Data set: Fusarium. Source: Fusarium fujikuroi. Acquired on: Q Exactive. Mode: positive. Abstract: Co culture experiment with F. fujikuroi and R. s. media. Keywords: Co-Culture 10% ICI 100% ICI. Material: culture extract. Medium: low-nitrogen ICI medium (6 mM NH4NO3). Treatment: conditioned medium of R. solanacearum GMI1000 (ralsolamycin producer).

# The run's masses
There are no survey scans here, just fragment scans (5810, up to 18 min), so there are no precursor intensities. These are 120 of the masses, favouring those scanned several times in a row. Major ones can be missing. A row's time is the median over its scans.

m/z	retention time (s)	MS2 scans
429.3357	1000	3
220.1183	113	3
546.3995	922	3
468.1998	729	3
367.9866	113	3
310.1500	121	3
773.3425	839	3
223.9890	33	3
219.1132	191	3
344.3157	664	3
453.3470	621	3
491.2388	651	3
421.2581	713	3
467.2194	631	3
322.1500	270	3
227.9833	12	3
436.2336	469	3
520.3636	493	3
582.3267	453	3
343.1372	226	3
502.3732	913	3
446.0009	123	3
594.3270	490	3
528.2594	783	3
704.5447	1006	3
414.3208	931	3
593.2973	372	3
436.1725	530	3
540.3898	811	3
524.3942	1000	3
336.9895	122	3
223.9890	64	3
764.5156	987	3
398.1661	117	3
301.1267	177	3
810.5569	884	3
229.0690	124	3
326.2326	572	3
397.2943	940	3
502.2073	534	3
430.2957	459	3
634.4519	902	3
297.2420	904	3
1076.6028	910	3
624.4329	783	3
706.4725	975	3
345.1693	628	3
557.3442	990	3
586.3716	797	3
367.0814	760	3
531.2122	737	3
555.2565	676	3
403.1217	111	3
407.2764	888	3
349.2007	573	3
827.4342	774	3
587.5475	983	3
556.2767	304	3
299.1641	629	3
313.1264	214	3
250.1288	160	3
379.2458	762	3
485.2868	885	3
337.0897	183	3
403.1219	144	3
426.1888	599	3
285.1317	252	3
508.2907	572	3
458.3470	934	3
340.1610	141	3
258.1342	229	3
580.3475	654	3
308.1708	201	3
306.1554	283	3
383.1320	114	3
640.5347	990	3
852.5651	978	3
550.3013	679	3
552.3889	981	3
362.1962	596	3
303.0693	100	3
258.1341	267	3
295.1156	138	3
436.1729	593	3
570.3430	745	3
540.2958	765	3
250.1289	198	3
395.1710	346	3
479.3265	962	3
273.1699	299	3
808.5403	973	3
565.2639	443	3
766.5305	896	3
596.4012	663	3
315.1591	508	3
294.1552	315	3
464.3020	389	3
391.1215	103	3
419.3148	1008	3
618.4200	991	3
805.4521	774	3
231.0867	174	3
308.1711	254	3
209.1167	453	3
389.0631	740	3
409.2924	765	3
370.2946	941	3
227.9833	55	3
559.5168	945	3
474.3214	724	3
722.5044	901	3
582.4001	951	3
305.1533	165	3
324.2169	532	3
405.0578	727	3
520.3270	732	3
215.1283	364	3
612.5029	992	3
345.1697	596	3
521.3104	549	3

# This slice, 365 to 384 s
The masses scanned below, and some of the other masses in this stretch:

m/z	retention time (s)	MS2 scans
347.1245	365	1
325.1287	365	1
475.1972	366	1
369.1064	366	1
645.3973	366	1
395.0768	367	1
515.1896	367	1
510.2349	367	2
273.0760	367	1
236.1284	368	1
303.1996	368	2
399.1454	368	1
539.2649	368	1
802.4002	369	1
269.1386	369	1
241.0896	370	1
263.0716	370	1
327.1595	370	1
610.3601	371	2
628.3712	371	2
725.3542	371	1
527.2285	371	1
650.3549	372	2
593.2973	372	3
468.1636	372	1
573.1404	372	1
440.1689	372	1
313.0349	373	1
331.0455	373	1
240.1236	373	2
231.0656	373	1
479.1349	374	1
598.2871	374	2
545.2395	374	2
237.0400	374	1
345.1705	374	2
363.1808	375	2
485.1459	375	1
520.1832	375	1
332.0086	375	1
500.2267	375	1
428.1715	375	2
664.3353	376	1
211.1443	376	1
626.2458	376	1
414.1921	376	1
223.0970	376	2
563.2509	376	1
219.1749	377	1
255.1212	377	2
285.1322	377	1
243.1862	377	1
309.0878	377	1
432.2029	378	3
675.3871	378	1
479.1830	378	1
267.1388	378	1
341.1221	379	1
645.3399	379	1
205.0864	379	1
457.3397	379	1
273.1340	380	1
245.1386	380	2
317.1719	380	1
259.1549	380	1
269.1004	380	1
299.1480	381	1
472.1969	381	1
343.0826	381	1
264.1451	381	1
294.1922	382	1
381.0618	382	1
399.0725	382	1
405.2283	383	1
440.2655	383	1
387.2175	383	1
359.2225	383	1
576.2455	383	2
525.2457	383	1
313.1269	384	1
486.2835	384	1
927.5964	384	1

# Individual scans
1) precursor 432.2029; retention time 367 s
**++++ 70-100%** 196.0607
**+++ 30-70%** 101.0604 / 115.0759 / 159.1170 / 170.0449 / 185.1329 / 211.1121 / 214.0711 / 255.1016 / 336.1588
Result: Ion formula probably C23H30NO7+. Another ion of the same compound would help confirm this.
Assigned peaks: 101.0604 C5H9O2+; 115.0759 C6H11O2+; 159.1170 C12H15+; 170.0449 C7H8NO4+; 185.1329 C14H17+; 196.0607 C9H10NO4+; 211.1121 C15H15O+; 214.0711 C9H12NO5+; 255.1016 C16H15O3+; 336.1588 C21H22NO3+

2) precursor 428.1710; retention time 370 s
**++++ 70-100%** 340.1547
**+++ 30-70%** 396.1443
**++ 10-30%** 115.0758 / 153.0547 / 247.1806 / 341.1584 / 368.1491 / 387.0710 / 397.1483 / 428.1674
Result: Likely metal adduct ion.

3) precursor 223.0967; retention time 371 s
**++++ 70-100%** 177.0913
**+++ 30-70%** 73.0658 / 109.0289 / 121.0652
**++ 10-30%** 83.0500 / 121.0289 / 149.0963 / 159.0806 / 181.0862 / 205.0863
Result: Ion formula C12H15O4+; adduct and structure open.
Assigned peaks: 73.0658 C4H9O+; 83.0500 C5H7O+; 109.0289 C6H5O2+; 121.0289 C7H5O2+; 149.0963 C10H13O+ (C2H2O3 lost); 159.0806 C11H11O+ (CH2O2 + H2O lost); 177.0913 C11H13O2+ (CH2O2 lost); 181.0862 C10H13O3+ (C2H2O lost); 205.0863 C12H13O3+ (H2O lost)

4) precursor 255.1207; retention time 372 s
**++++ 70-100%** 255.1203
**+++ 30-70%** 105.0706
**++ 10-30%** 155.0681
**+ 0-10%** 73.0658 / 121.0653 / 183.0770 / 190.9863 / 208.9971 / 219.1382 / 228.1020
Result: Fragments with one fitting formula: 105.0706 C8H9+, 73.0658 C4H9O+.

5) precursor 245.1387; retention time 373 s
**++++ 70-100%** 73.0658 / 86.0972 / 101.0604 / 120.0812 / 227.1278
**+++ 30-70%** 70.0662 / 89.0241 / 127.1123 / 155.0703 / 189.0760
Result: Mass differences fit C4H8 to 189.0760. Fragments with one fitting formula: 127.1123 C8H15O+, 120.0812 C8H10N+, 101.0604 C5H9O2+, 89.0241 C3H5O3+, 86.0972 C5H12N+, 73.0658 C4H9O+, 70.0662 C4H8N+. Often a marker: 120.0812 (phenylalanine immonium), 86.0972 (leucine or isoleucine immonium), 70.0662 (proline immonium); isomers are possible.

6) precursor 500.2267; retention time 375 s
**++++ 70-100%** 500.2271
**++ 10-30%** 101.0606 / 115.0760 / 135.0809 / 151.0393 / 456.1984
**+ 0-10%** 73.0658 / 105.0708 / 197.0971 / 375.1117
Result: Fragments with one fitting formula: 115.0760 C6H11O2+, 105.0708 C8H9+, 101.0606 C5H9O2+, 73.0658 C4H9O+.

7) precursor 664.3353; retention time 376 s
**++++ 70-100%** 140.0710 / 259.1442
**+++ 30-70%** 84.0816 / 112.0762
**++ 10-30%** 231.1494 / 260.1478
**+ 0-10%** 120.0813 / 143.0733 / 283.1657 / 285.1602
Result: Fragments with one fitting formula: 120.0813 C8H10N+, 112.0762 C6H10NO+, 84.0816 C5H10N+. Often a marker: 84.0816 (lysine or pipecolate immonium); isomers are possible.

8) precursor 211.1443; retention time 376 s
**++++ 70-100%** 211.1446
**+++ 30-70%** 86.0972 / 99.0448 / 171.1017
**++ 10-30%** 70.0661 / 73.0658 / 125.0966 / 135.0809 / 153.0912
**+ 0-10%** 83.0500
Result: Ion formula C11H19N2O2+; adduct and structure open. Class: Carboxylic acids and derivatives. This scan alone may not settle the call.
Assigned peaks: 70.0661 C4H8N+; 73.0658 C4H9O+; 83.0500 C5H7O+; 86.0972 C5H12N+; 99.0448 C5H7O2+; 125.0966 C8H13O+ (C3H6N2O lost); 153.0912 C9H13O2+ (C2H6N2 lost); 211.1446 C11H19N2O2+ (precursor)

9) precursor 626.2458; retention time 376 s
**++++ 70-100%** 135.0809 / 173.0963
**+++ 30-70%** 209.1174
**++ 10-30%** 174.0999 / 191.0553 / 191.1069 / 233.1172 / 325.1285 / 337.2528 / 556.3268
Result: Tentative formulas, best first: C29H40NO14+, score 0.35.

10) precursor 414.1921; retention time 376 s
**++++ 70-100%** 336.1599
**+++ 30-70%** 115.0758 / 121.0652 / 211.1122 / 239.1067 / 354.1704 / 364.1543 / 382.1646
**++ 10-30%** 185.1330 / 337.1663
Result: Likely formula C23H27NO6 ([M+H]+, ion C23H28NO6+).
Assigned peaks: 115.0758 C6H11O2+; 185.1330 C14H17+; 211.1122 C15H15O+; 239.1067 C16H15O2+; 336.1599 C21H22NO3+ (C2H6O3 lost); 337.1663 C18H25O6+ (C5H3N lost); 354.1704 C21H24NO4+ (C2H4O2 lost); 364.1543 C22H22NO4+; 382.1646 C22H24NO5+ (CH4O lost)

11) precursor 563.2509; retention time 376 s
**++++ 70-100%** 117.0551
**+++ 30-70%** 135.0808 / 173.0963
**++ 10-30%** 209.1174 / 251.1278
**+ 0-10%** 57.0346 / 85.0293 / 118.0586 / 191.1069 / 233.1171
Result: Tentative formulas, best first: C29H39O11+, score 0.16. Fragments with one fitting formula: 117.0551 C5H9O3+, 85.0293 C4H5O2+.

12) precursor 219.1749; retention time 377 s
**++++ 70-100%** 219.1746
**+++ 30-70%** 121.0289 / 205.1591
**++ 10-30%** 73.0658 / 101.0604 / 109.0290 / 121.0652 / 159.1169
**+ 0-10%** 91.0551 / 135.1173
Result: Fragments with one fitting formula: 159.1169 C12H15+, 135.1173 C10H15+, 91.0551 C7H7+, 73.0658 C4H9O+. Often a marker: 91.0551 (benzyl or tropylium); isomers are possible.

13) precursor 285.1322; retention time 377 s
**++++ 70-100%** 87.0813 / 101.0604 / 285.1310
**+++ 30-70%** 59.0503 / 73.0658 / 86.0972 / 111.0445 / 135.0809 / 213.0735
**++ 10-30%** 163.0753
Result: Fragments with one fitting formula: 111.0445 C6H7O2+, 101.0604 C5H9O2+, 87.0813 C5H11O+, 86.0972 C5H12N+, 73.0658 C4H9O+. Often a marker: 86.0972 (leucine or isoleucine immonium); isomers are possible.

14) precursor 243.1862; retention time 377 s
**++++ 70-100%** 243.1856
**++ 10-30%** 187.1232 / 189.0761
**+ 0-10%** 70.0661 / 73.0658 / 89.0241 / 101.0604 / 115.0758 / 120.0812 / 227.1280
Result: Mass differences fit C4H8 to 187.1232. Fragments with one fitting formula: 120.0812 C8H10N+, 70.0661 C4H8N+. Often a marker: 120.0812 (phenylalanine immonium), 70.0661 (proline immonium); isomers are possible.

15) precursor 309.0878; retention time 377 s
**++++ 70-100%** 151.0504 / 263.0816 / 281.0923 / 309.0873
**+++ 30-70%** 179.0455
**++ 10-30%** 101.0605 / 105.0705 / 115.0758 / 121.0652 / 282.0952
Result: Ion formula probably C17H13N2O4+.
Assigned peaks: 151.0504 C7H7N2O2+; 179.0455 C8H7N2O3+; 263.0816 C16H11N2O2+ (CH2O2 lost); 281.0923 C16H13N2O3+ (CO lost); 309.0873 C17H13N2O4+ (precursor)

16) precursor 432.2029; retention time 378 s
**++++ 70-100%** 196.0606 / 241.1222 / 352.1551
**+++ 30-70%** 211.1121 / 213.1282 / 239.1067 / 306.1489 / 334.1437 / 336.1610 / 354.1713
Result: Reads as calcium adduct ion (CaC17H34N3O7+).

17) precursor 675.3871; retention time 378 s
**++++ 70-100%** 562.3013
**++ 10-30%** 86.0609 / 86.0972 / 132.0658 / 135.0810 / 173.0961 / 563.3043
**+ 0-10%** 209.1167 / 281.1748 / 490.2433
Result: Fragments with one fitting formula: 132.0658 C5H10NO3+, 86.0972 C5H12N+, 86.0609 C4H8NO+.

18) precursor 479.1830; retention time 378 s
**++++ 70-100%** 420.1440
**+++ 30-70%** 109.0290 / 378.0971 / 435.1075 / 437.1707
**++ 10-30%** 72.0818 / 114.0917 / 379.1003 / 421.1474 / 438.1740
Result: Fragments with one fitting formula: 114.0917 C6H12NO+, 109.0290 C6H5O2+, 72.0818 C4H10N+.

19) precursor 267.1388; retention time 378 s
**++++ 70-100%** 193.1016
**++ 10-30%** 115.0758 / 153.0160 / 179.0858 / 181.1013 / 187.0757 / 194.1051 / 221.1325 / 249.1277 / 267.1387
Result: Ion formula C18H19O2+; adduct and structure open.
Assigned peaks: 115.0758 C6H11O2+; 179.0858 C14H11+ (C4H8O2 lost); 181.1013 C14H13+ (C4H6O2 lost); 187.0757 C12H11O2+ (C6H8 lost); 193.1016 C15H13+ (C3H6O2 lost); 221.1325 C17H17+ (CH2O2 lost); 249.1277 C18H17O+ (H2O lost); 267.1387 C18H19O2+ (precursor)

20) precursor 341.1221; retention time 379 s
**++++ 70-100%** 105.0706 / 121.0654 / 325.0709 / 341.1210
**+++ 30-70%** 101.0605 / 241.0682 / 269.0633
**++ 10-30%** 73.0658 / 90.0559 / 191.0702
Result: Fragments with one fitting formula: 105.0706 C8H9+, 101.0605 C5H9O2+, 90.0559 C3H8NO2+, 73.0658 C4H9O+.

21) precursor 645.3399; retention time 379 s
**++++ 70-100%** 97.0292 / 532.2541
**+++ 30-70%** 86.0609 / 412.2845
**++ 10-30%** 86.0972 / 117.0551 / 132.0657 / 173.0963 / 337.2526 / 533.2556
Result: Fragments with one fitting formula: 132.0657 C5H10NO3+, 117.0551 C5H9O3+, 97.0292 C5H5O2+, 86.0972 C5H12N+, 86.0609 C4H8NO+.

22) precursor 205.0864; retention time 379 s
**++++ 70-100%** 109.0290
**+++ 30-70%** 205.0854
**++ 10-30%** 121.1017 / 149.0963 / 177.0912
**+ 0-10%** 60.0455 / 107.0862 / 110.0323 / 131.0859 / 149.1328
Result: Ion formula probably C12H13O3+.
Assigned peaks: 107.0862 C8H11+ (C4H2O3 lost); 109.0290 C6H5O2+ (C6H8O lost); 121.1017 C9H13+ (C3O3 lost); 131.0859 C10H11+ (C2H2O3 lost); 149.0963 C10H13O+ (C2O2 lost); 177.0912 C11H13O2+ (CO lost); 205.0854 C12H13O3+ (precursor)

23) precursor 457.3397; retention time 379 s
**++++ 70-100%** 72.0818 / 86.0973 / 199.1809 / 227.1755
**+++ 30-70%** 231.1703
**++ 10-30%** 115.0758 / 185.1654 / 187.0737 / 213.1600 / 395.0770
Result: Likely formula C23H44N4O5 ([M+H]+, ion C23H45N4O5+).
Assigned peaks: 72.0818 C4H10N+; 86.0973 C5H12N+; 115.0758 C6H11O2+; 185.1654 C10H21N2O+; 187.0737 C10H9N3O+•; 199.1809 C11H23N2O+; 213.1600 C11H21N2O2+; 227.1755 C12H23N2O2+; 231.1703 C11H23N2O3+

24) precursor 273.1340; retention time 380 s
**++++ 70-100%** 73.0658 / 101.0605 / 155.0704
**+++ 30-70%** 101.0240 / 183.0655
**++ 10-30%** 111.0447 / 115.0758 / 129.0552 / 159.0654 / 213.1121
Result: Fragments with one fitting formula: 129.0552 C6H9O3+, 115.0758 C6H11O2+, 111.0447 C6H7O2+, 101.0605 C5H9O2+, 101.0240 C4H5O3+, 73.0658 C4H9O+.

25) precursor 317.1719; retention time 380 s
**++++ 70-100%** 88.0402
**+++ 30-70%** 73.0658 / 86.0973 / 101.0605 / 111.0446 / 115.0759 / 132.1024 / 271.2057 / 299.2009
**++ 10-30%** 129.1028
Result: Fragments with one fitting formula: 132.1024 C6H14NO2+, 129.1028 C6H13N2O+, 115.0759 C6H11O2+, 111.0446 C6H7O2+, 101.0605 C5H9O2+, 88.0402 C3H6NO2+, 86.0973 C5H12N+, 73.0658 C4H9O+. Often a marker: 86.0973 (leucine or isoleucine immonium); isomers are possible.

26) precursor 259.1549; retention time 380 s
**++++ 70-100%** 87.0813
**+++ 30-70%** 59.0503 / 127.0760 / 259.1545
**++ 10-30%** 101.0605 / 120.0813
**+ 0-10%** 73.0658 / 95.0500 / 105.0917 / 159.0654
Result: Fragments with one fitting formula: 127.0760 C7H11O2+, 120.0813 C8H10N+, 105.0917 C5H13O2+, 101.0605 C5H9O2+, 95.0500 C6H7O+, 87.0813 C5H11O+, 73.0658 C4H9O+. Often a marker: 120.0813 (phenylalanine immonium); isomers are possible.

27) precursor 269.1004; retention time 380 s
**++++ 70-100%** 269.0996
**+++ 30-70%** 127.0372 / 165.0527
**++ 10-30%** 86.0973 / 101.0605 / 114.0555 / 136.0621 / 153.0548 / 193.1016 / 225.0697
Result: Fragments with one fitting formula: 114.0555 C5H8NO2+, 101.0605 C5H9O2+, 86.0973 C5H12N+. Often a marker: 86.0973 (leucine or isoleucine immonium); isomers are possible.

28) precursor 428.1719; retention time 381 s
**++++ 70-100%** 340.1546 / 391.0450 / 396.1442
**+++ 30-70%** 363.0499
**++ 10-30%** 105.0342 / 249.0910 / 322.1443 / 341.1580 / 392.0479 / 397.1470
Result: No annotation.

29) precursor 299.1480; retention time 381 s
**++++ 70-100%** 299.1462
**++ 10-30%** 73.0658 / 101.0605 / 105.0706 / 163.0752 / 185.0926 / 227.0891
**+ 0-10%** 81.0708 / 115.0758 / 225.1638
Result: Fragments with one fitting formula: 115.0758 C6H11O2+, 105.0706 C8H9+, 101.0605 C5H9O2+, 81.0708 C6H9+, 73.0658 C4H9O+.

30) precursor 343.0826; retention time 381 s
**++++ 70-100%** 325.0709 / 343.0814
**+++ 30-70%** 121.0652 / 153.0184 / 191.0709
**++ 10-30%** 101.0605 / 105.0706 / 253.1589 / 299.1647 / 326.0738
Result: Tentative formulas, best first: C18H15O7+, score 0.67. Assuming C18H15O7+: peaks explained: 325.0709 C18H13O6+, 191.0709 C11H11O3+, 153.0184 C7H5O4+, 105.0706 C8H9+.

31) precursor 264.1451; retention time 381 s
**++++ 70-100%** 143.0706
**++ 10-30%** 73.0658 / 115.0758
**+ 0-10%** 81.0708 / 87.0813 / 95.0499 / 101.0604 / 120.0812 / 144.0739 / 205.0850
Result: Likely formula C11H18O6 ([M+NH4]+, ion C11H22NO6+).
Assigned peaks: 73.0658 C4H9O+; 81.0708 C6H9+; 87.0813 C5H11O+; 95.0499 C6H7O+; 101.0604 C5H9O2+; 115.0758 C6H11O2+; 143.0706 C7H11O3+

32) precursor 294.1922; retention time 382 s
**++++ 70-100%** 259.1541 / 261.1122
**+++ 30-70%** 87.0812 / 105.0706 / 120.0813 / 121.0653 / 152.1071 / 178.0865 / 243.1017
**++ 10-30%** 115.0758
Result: Fragments with one fitting formula: 115.0758 C6H11O2+, 87.0812 C5H11O+.

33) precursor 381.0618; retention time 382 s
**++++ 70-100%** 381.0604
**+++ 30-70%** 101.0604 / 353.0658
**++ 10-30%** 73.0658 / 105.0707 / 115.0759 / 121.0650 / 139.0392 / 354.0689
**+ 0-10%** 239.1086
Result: Tentative formulas, best first: C20H13O8+, score 0.51. The first would be C20H12O8 as [M+H]+. Fragments with one fitting formula: 115.0759 C6H11O2+, 105.0707 C8H9+, 101.0604 C5H9O2+, 73.0658 C4H9O+.

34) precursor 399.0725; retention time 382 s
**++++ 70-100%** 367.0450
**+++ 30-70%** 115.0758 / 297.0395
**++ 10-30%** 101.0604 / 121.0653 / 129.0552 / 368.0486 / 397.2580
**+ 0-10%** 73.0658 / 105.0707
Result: Tentative formulas, best first: C20H15O9+, score 0.28; C18H15ClF3N2O3+, score 0.24. Fragments with one fitting formula: 129.0552 C6H9O3+, 115.0758 C6H11O2+, 105.0707 C8H9+, 101.0604 C5H9O2+, 73.0658 C4H9O+.

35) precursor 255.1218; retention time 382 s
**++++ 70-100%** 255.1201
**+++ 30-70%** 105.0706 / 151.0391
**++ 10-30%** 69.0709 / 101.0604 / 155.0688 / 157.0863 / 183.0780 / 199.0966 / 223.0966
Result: Tentative formulas, best first: C13H19O5+, score 0.44. Mass differences fit CH4O to 223.0966. Fragments with one fitting formula: 105.0706 C8H9+, 101.0604 C5H9O2+, 69.0709 C5H9+.

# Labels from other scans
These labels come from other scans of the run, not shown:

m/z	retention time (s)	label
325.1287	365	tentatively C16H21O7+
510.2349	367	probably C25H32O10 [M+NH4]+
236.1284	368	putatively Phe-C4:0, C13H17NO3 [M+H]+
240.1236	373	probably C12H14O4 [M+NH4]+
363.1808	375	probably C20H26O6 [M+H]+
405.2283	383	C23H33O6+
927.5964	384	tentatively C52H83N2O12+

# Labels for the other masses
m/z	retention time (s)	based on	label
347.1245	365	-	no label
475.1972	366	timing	probably [M+H-H2O]+ of the molecule that gives 510.2349 (C25H32O10)
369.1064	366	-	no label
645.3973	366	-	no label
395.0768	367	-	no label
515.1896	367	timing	probably [M+Na]+ of the molecule that gives 510.2349 (C25H32O10)
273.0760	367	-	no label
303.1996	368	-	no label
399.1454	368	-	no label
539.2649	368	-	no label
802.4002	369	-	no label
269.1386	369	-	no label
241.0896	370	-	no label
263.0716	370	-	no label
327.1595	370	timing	probably [M+H-2H2O]+ of the molecule that gives 363.1808 (C20H26O6)
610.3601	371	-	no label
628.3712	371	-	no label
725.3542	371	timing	probably [2M+H]+ of the molecule that gives 363.1808 (C20H26O6)
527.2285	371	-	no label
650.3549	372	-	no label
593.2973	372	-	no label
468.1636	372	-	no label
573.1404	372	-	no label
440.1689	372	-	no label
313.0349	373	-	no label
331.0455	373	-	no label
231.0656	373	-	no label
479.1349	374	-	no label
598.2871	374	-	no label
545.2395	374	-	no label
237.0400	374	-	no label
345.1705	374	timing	probably [M+H-H2O]+ of the molecule that gives 363.1808 (C20H26O6)
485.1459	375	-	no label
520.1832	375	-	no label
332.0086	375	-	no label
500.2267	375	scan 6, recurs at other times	no label (perhaps background, or a peak's tail)
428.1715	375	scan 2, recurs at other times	probably a metal adduct ion (perhaps background, or a peak's tail)
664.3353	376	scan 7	no label
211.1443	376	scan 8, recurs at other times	probably C11H19N2O2+ (perhaps background, or a peak's tail)
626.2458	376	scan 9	no label
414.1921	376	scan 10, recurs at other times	probably C23H27NO6 [M+H]+ (perhaps background, or a peak's tail)
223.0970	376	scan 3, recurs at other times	C12H15O4+ (perhaps background, or a peak's tail)
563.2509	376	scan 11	no label
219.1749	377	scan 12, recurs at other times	no label (perhaps background, or a peak's tail)
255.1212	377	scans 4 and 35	no label
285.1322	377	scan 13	no label
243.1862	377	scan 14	no label
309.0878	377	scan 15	tentatively C17H13N2O4+
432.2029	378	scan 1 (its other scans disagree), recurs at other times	tentatively C23H30NO7+ (perhaps background, or a peak's tail)
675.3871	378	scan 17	no label
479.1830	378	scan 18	no label
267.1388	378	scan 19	C18H19O2+
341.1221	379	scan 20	no label
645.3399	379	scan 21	no label
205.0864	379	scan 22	tentatively C12H13O3+
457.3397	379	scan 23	probably C23H44N4O5 [M+H]+
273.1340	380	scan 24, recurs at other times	no label (perhaps background, or a peak's tail)
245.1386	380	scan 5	no label
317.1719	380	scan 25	no label
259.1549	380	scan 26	no label
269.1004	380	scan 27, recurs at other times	no label (perhaps background, or a peak's tail)
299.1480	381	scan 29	no label
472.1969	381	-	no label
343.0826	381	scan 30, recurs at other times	no label (perhaps background, or a peak's tail)
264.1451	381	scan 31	probably C11H18O6 [M+NH4]+
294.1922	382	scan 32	no label
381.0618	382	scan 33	no label
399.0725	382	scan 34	no label
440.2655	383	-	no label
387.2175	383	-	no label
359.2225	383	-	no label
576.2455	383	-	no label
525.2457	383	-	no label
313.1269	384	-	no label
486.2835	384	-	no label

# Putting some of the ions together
- At 367 s, 3 masses probably come from one molecule, C25H32O10: 510.2349 [M+NH4]+, 515.1896 [M+Na]+ and 475.1972 [M+H-H2O]+.
- At 375 s, 4 masses probably come from one molecule, C20H26O6: 363.1808 [M+H]+, 345.1705 [M+H-H2O]+, 327.1595 [M+H-2H2O]+ and 725.3542 [2M+H]+.